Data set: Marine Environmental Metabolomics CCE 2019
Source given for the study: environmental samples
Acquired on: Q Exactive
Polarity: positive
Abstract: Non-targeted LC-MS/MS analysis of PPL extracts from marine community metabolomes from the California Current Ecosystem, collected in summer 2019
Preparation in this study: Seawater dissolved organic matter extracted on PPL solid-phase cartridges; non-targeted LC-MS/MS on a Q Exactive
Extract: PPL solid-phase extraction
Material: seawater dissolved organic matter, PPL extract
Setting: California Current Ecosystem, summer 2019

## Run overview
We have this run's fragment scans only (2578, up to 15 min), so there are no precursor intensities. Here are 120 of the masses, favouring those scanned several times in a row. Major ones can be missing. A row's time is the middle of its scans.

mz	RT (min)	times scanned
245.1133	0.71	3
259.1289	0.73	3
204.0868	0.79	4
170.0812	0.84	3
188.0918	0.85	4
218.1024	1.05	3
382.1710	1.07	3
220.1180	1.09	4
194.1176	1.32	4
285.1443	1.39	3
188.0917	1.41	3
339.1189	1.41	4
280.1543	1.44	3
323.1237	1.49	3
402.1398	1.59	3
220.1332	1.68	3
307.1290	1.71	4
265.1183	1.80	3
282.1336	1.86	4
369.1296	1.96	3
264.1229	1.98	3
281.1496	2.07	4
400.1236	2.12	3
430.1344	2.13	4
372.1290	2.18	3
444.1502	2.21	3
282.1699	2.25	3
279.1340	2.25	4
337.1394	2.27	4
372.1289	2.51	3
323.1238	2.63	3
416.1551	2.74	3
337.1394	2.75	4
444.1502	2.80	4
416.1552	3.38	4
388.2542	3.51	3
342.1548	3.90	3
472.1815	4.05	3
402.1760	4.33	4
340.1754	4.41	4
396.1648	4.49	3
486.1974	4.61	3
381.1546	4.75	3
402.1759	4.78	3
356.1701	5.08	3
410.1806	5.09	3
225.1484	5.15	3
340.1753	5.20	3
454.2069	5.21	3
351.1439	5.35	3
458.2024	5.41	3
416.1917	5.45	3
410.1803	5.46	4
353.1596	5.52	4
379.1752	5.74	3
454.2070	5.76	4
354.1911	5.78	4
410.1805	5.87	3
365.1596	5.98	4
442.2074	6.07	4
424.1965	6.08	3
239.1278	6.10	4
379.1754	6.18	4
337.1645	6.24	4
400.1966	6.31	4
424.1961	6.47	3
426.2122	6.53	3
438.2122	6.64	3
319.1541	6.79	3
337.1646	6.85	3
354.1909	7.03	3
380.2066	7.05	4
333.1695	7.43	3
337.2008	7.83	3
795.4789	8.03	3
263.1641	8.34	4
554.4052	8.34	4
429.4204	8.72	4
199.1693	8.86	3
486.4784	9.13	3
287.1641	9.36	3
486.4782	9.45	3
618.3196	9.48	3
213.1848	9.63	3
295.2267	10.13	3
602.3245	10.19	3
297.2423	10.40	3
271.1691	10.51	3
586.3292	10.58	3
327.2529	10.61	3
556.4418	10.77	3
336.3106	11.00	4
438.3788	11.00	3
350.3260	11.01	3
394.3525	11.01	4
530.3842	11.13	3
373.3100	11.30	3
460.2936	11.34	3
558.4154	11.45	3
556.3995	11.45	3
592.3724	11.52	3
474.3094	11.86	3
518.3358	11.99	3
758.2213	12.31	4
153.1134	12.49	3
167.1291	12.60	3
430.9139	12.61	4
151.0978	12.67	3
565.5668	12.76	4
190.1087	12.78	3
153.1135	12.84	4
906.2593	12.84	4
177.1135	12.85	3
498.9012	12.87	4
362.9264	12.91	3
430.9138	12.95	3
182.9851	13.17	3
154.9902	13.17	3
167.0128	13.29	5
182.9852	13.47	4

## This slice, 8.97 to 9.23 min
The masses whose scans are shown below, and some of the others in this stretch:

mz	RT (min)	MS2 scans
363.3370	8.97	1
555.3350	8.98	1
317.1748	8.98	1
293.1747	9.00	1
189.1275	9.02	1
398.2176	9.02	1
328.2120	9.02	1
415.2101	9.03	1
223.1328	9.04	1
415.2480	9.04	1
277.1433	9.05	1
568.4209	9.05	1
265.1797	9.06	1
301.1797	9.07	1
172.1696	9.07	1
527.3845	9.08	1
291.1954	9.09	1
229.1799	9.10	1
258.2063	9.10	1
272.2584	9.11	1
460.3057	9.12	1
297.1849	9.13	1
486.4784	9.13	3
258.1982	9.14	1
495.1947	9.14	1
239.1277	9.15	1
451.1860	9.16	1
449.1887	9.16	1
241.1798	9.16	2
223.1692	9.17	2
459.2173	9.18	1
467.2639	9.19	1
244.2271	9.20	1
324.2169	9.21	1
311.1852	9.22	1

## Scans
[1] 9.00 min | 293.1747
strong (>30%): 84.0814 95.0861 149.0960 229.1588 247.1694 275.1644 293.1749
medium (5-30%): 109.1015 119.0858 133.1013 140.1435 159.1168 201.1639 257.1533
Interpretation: Losses from the precursor: H2O to 275.1644, 2 H2O to 257.1533, CH2O2 to 247.1694, CH2O2 + H2O to 229.1588. Small ions: 159.1168 C12H15+, 140.1435 C9H18N+, 119.0858 C9H11+, 109.1015 C8H13+, 95.0861 C7H11+, 84.0814 C5H10N+. Often a marker: 84.0814 (lysine or pipecolate immonium); isomers are possible. No confident formula. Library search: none.

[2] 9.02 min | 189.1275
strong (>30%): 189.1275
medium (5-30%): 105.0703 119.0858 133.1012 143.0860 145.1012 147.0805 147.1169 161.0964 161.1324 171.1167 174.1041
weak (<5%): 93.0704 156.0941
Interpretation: Composition C13H17O+; not identified further.
Peak assignments:
189.1275 precursor
174.1041 C12H14O+•
171.1167 C13H15+ (loss of H2O)
161.1324 C12H17+ (loss of CO)
161.0964 C11H13O+ (loss of C2H4)
156.0941 C12H12+•
147.1169 C11H15+ (loss of C2H2O)
147.0805 C10H11O+ (loss of C3H6)
143.0860 C11H11+ (loss of C2H6O)
119.0858 C9H11+ (loss of C4H6O)
105.0703 C8H9+ (loss of C5H8O)
93.0704 C7H9+ (loss of C6H8O)

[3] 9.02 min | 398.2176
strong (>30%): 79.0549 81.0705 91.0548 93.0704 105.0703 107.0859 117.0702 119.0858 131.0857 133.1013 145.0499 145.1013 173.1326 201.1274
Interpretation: Likely formula C20H28O7 ([M+NH4]+, ion C20H32NO7+).
Peak assignments:
201.1274 C14H17O+ (loss of C6H15NO6)
173.1326 C13H17+
145.0499 C6H9O4+
131.0857 C10H11+
119.0858 C9H11+
117.0702 C9H9+
107.0859 C8H11+
105.0703 C8H9+
93.0704 C7H9+
91.0548 C7H7+
81.0705 C6H9+
79.0549 C6H7+

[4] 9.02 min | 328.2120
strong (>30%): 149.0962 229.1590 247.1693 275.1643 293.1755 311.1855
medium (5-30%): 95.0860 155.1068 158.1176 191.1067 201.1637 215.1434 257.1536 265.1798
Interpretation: Composition C17H30NO5+; not identified further.
Peak assignments:
311.1855 C17H27O5+ (loss of NH3)
293.1755 C17H25O4+ (loss of H2O + NH3)
275.1643 C17H23O3+ (loss of 2 H2O + NH3)
265.1798 C16H25O3+ (loss of CH5NO2)
257.1536 C17H21O2+
247.1693 C16H23O2+
229.1590 C16H21O+
215.1434 C15H19O+
201.1637 C15H21+
158.1176 C8H16NO2+ (loss of C9H14O3)
155.1068 C9H15O2+ (loss of C8H15NO3)
149.0962 C10H13O+ (loss of C7H17NO4)
95.0860 C7H11+

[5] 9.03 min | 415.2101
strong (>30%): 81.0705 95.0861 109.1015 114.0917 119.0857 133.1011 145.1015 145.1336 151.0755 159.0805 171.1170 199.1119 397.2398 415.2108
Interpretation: Small ions: 171.1170 C13H15+, 159.0805 C11H11O+, 145.1336 C7H17N2O+, 119.0857 C9H11+, 114.0917 C6H12NO+, 109.1015 C8H13+, 95.0861 C7H11+, 81.0705 C6H9+. No confident formula. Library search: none.

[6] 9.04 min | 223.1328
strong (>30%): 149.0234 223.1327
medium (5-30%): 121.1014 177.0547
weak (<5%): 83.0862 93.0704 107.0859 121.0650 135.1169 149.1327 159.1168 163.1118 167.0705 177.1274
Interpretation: Likely formula C13H18O3 ([M+H]+, ion C13H19O3+). Some main peaks are unassigned, so the spectrum may be mixed.

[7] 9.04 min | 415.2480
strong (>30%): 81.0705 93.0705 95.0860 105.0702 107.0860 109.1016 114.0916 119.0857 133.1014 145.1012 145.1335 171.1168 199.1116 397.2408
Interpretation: Small ions: 145.1335 C7H17N2O+, 119.0857 C9H11+, 114.0916 C6H12NO+, 109.1016 C8H13+, 107.0860 C8H11+, 105.0702 C8H9+, 95.0860 C7H11+, 93.0705 C7H9+, 81.0705 C6H9+. No confident formula. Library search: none.

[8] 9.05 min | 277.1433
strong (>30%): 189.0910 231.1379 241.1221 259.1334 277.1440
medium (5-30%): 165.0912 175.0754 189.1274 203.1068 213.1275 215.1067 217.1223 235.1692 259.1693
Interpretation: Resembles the [M+H]+ spectrum of Terrecyclic Acid (C=C1C(=O)CC2C3CCC(C(=O)O)C12CC3(C)C, m/z 249.1485); the precursor differs by +CO. So [M+H]+ of C16H20O4. The scaffold is a hypothesis.
Peak assignments:
277.1440 precursor
259.1334 C16H19O3+ (loss of H2O)
241.1221 C16H17O2+ (loss of 2 H2O)
231.1379 C15H19O2+ (loss of CH2O2)
217.1223 C14H17O2+ (loss of C2H4O2)
213.1275 C15H17O+ (loss of CH2O2 + H2O)
203.1068 C13H15O2+ (loss of C3H6O2)
189.1274 C13H17O+ (loss of C3H4O3)
189.0910 C12H13O2+ (loss of C4H8O2)
175.0754 C11H11O2+ (loss of C5H10O2)
165.0912 C10H13O2+ (loss of C6H8O2)

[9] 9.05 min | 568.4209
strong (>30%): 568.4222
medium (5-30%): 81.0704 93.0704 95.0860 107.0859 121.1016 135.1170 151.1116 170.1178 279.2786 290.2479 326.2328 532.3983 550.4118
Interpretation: Composition C32H58NO7+; not identified further.
Peak assignments:
568.4222 precursor
550.4118 C32H56NO6+ (loss of H2O)
326.2328 C18H32NO4+
290.2479 C19H32NO+
170.1178 C9H16NO2+
151.1116 C10H15O+
135.1170 C10H15+
107.0859 C8H11+
95.0860 C7H11+
93.0704 C7H9+
81.0704 C6H9+

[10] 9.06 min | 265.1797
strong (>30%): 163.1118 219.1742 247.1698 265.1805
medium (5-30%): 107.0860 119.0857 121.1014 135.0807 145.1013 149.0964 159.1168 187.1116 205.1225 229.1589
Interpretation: Composition C16H25O3+; not identified further.
Peak assignments:
265.1805 precursor
247.1698 C16H23O2+ (loss of H2O)
229.1589 C16H21O+ (loss of 2 H2O)
219.1742 C15H23O+ (loss of CH2O2)
205.1225 C13H17O2+ (loss of C3H8O)
187.1116 C13H15O+
163.1118 C11H15O+ (loss of C5H10O2)
159.1168 C12H15+ (loss of C4H10O3)
149.0964 C10H13O+ (loss of C6H12O2)
135.0807 C9H11O+ (loss of C7H14O2)
119.0857 C9H11+ (loss of C7H14O3)
107.0860 C8H11+ (loss of C8H14O3)

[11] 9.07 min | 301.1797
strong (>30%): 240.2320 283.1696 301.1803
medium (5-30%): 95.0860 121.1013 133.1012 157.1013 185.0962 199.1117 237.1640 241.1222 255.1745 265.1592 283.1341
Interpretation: Composition C19H25O3+; not identified further.
Peak assignments:
301.1803 precursor
283.1696 C19H23O2+ (loss of H2O)
265.1592 C19H21O+ (loss of 2 H2O)
255.1745 C18H23O+ (loss of CH2O2)
241.1222 C16H17O2+ (loss of C3H8O)
237.1640 C18H21+ (loss of CH2O2 + H2O)
199.1117 C14H15O+ (loss of C5H10O2)
185.0962 C13H13O+ (loss of C6H12O2)
157.1013 C12H13+ (loss of C7H12O3)
95.0860 C7H11+

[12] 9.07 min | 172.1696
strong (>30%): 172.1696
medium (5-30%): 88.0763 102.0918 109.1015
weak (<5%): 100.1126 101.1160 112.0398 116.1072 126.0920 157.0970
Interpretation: Likely formula C10H21NO ([M+H]+, ion C10H22NO+). This scan alone may not settle the call.
Peak assignments:
172.1696 precursor
116.1072 C6H14NO+ (loss of C4H8)
109.1015 C8H13+
102.0918 C5H12NO+ (loss of C5H10)
100.1126 C6H14N+ (loss of C4H8O)
88.0763 C4H10NO+ (loss of C6H12)
Possible structures for C10H21NO [M+H]+ (probability):
Decanamide, CCCCCCCCCC(N)=O 0.14
other 0.86

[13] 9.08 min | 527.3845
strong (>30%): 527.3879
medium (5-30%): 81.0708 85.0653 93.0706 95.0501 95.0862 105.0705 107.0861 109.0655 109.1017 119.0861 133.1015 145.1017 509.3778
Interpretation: Best ion formula, uncertain: C32H51N2O4+. This scan alone may not settle the call.
Peak assignments:
527.3879 precursor
119.0861 C9H11+
109.1017 C8H13+
109.0655 C7H9O+
107.0861 C8H11+
105.0705 C8H9+
95.0862 C7H11+
95.0501 C6H7O+
93.0706 C7H9+
85.0653 C5H9O+
81.0708 C6H9+

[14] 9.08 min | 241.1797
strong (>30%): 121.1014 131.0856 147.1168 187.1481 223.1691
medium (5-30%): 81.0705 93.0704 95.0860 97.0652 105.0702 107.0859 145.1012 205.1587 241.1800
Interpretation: Composition C14H25O3+; not identified further.
Peak assignments:
241.1800 precursor
223.1691 C14H23O2+ (loss of H2O)
205.1587 C14H21O+ (loss of 2 H2O)
187.1481 C14H19+ (loss of 3 H2O)
147.1168 C11H15+
131.0856 C10H11+
107.0859 C8H11+ (loss of C6H14O3)
105.0702 C8H9+
97.0652 C6H9O+ (loss of C8H16O2)
95.0860 C7H11+ (loss of C7H14O3)
93.0704 C7H9+ (loss of C7H16O3)
81.0705 C6H9+ (loss of C8H16O3)

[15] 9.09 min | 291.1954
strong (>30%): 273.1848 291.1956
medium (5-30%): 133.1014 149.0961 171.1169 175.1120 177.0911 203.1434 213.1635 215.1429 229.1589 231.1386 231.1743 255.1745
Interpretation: Likely formula C18H26O3 ([M+H]+, ion C18H27O3+).
Peak assignments:
291.1956 precursor
273.1848 C18H25O2+ (loss of H2O)
255.1745 C18H23O+ (loss of 2 H2O)
231.1743 C16H23O+ (loss of C2H4O2)
231.1386 C15H19O2+ (loss of C3H8O)
229.1589 C16H21O+ (loss of C2H6O2)
215.1429 C15H19O+ (loss of C3H8O2)
213.1635 C16H21+ (loss of C2H6O3)
203.1434 C14H19O+ (loss of C4H8O2)
177.0911 C11H13O2+ (loss of C7H14O)
175.1120 C12H15O+ (loss of C6H12O2)
171.1169 C13H15+ (loss of C5H12O3)
149.0961 C10H13O+ (loss of C8H14O2)

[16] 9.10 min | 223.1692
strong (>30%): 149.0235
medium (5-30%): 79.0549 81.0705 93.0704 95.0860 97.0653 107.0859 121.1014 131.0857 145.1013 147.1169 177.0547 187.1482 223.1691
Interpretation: Composition C14H23O2+; not identified further.
Peak assignments:
223.1691 precursor
187.1482 C14H19+ (loss of 2 H2O)
147.1169 C11H15+ (loss of C3H8O2)
107.0859 C8H11+ (loss of C6H12O2)
97.0653 C6H9O+ (loss of C8H14O)
95.0860 C7H11+ (loss of C7H12O2)
93.0704 C7H9+ (loss of C7H14O2)
81.0705 C6H9+ (loss of C8H14O2)
79.0549 C6H7+ (loss of C8H16O2)

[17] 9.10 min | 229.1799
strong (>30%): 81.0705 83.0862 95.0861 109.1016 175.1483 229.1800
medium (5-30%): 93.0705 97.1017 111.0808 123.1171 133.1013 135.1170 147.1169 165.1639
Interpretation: Level 3: related to the [M+H-H2O]+ ion of Brassylic acid, O=C(O)CCCCCCCCCCCC(=O)O, with +H2 (+2.0157 Da). Ion formula C13H25O3+. Suggests two more hydrogens (a reduced form). The link is tentative.
Peak assignments:
229.1800 precursor
175.1483 C13H19+ (loss of 3 H2O)
165.1639 C12H21+ (loss of CH2O2 + H2O)
147.1169 C11H15+
135.1170 C10H15+
123.1171 C9H15+ (loss of C4H10O3)
111.0808 C7H11O+ (loss of C6H14O2)
109.1016 C8H13+ (loss of C5H12O3)
97.1017 C7H13+ (loss of C6H12O3)
95.0861 C7H11+ (loss of C6H14O3)
93.0705 C7H9+
83.0862 C6H11+ (loss of C7H14O3)
81.0705 C6H9+ (loss of C7H16O3)

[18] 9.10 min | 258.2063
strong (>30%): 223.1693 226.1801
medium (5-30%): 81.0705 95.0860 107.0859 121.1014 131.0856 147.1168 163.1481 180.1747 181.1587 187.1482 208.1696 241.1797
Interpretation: Likely formula C14H27NO3 ([M+H]+, ion C14H28NO3+). Class: Fatty Acyls.
Peak assignments:
241.1797 C14H25O3+ (loss of NH3)
226.1801 C13H24NO2+ (loss of CH4O)
223.1693 C14H23O2+ (loss of H2O + NH3)
208.1696 C13H22NO+
187.1482 C14H19+
181.1587 C12H21O+ (loss of C2H7NO2)
180.1747 C12H22N+ (loss of C2H6O3)
163.1481 C12H19+
147.1168 C11H15+
131.0856 C10H11+
107.0859 C8H11+
95.0860 C7H11+ (loss of C7H17NO3)
81.0705 C6H9+ (loss of C8H19NO3)
Possible structures for C14H27NO3 [M+H]+ (probability):
COC(=O)CCCCCCCCCCCC(N)=O (in silico) 0.09
14-amino-14-oxotetradecanoic acid, NC(=O)CCCCCCCCCCCCC(=O)O (in silico) 0.03
other 0.88

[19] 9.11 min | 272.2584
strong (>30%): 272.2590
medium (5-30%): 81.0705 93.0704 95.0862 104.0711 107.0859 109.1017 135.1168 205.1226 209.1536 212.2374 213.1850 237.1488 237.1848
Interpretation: Composition C16H34NO2+; not identified further.
Peak assignments:
272.2590 precursor
213.1850 C13H25O2+ (loss of C3H9N)
212.2374 C14H30N+ (loss of C2H4O2)
135.1168 C10H15+
109.1017 C8H13+
107.0859 C8H11+
104.0711 C4H10NO2+ (loss of C12H24)
95.0862 C7H11+
93.0704 C7H9+
81.0705 C6H9+

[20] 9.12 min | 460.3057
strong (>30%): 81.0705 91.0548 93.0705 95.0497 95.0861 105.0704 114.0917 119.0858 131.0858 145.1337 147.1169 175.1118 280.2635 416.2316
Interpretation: Composition C27H42NO5+; not identified further.
Peak assignments:
280.2635 C18H34NO+ (loss of C9H8O4)
175.1118 C12H15O+
147.1169 C11H15+
131.0858 C10H11+
119.0858 C9H11+
114.0917 C6H12NO+
105.0704 C8H9+
95.0861 C7H11+
95.0497 C6H7O+
93.0705 C7H9+
91.0548 C7H7+
81.0705 C6H9+

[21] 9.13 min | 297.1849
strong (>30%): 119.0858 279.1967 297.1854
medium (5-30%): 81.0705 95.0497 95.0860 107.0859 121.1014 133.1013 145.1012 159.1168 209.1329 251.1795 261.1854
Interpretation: Composition C20H25O2+; not identified further.
Peak assignments:
297.1854 precursor
251.1795 C19H23+ (loss of CH2O2)
209.1329 C16H17+ (loss of C4H8O2)
159.1168 C12H15+ (loss of C8H10O2)
119.0858 C9H11+ (loss of C11H14O2)
107.0859 C8H11+ (loss of C12H14O2)
95.0860 C7H11+
95.0497 C6H7O+
81.0705 C6H9+

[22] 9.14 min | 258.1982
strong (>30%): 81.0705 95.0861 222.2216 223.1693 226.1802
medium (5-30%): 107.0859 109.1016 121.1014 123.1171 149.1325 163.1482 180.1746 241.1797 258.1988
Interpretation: Losses from the precursor: HCl to 222.2216. Small ions: 163.1482 C12H19+, 149.1325 C11H17+, 123.1171 C9H15+, 109.1016 C8H13+, 107.0859 C8H11+, 95.0861 C7H11+, 81.0705 C6H9+. No confident formula. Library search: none.

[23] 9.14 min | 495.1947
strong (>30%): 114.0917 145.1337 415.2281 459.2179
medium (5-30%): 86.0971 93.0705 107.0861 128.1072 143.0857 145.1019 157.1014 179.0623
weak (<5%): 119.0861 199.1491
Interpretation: Small ions: 157.1014 C12H13+, 145.1337 C7H17N2O+, 143.0857 C11H11+, 128.1072 C7H14NO+, 114.0917 C6H12NO+, 107.0861 C8H11+, 93.0705 C7H9+, 86.0971 C5H12N+. Often a marker: 86.0971 (leucine or isoleucine immonium); isomers are possible. No confident formula. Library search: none.

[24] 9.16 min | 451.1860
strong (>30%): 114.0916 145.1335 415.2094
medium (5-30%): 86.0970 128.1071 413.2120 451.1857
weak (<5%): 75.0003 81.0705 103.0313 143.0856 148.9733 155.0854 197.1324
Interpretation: Small ions: 145.1335 C7H17N2O+, 128.1071 C7H14NO+, 114.0916 C6H12NO+, 86.0970 C5H12N+. Often a marker: 86.0970 (leucine or isoleucine immonium); isomers are possible. No confident formula. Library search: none.

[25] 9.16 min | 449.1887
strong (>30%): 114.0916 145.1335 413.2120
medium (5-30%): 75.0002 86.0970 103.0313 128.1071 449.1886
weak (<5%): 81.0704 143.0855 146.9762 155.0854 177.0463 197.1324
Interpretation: Small ions: 145.1335 C7H17N2O+, 128.1071 C7H14NO+, 114.0916 C6H12NO+, 86.0970 C5H12N+. Often a marker: 86.0970 (leucine or isoleucine immonium); isomers are possible. No confident formula. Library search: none.

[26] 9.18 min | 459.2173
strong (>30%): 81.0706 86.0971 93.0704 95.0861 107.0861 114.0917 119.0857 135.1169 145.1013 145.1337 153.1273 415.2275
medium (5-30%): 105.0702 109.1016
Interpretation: Small ions: 153.1273 C10H17O+, 145.1337 C7H17N2O+, 135.1169 C10H15+, 119.0857 C9H11+, 114.0917 C6H12NO+, 109.1016 C8H13+, 107.0861 C8H11+, 105.0702 C8H9+, 95.0861 C7H11+, 93.0704 C7H9+, 86.0971 C5H12N+, 81.0706 C6H9+. Often a marker: 86.0971 (leucine or isoleucine immonium); isomers are possible. No confident formula. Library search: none.

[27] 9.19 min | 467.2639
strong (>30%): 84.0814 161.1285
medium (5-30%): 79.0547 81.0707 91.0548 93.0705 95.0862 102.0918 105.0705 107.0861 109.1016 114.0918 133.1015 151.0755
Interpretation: Small ions: 161.1285 C7H17N2O2+, 114.0918 C6H12NO+, 109.1016 C8H13+, 107.0861 C8H11+, 105.0705 C8H9+, 102.0918 C5H12NO+, 95.0862 C7H11+, 93.0705 C7H9+, 91.0548 C7H7+, 84.0814 C5H10N+, 79.0547 C6H7+. Often a marker: 91.0548 (benzyl or tropylium), 84.0814 (lysine or pipecolate immonium); isomers are possible. No confident formula. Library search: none.

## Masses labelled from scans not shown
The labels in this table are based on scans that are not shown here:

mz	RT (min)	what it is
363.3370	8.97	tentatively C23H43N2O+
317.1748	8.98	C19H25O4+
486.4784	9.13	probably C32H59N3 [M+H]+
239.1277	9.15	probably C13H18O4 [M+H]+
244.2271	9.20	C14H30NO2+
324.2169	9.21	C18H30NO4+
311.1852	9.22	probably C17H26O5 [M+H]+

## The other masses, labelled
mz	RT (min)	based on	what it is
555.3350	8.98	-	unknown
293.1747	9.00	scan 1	unknown
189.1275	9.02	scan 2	C13H17O+
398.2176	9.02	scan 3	probably C20H28O7 [M+NH4]+
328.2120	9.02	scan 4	C17H30NO5+
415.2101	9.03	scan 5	unknown
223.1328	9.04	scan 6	probably C13H18O3 [M+H]+ (the spectrum may be mixed)
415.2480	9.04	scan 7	unknown
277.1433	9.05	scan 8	probably C16H20O4 [M+H]+
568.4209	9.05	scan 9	C32H58NO7+
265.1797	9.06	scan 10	C16H25O3+
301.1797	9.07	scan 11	C19H25O3+
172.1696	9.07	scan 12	probably C10H21NO [M+H]+
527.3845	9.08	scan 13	tentatively C32H51N2O4+
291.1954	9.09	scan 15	probably C18H26O3 [M+H]+
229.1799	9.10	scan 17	C13H25O3+
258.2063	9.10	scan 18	probably C14H27NO3 [M+H]+
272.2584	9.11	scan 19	C16H34NO2+
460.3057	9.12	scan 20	C27H42NO5+
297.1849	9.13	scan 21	C20H25O2+
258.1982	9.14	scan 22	unknown
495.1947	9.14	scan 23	unknown
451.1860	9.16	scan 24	unknown
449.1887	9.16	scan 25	unknown
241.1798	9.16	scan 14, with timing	probably [M+H-NH3]+ of the molecule that gives 258.2063 (C14H27NO3)
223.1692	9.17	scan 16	C14H23O2+
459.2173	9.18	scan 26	unknown
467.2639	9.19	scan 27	unknown

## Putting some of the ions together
- At 9.10 min, 2 masses probably come from one molecule, C14H27NO3: 258.2063 [M+H]+ and 241.1798 [M+H-NH3]+.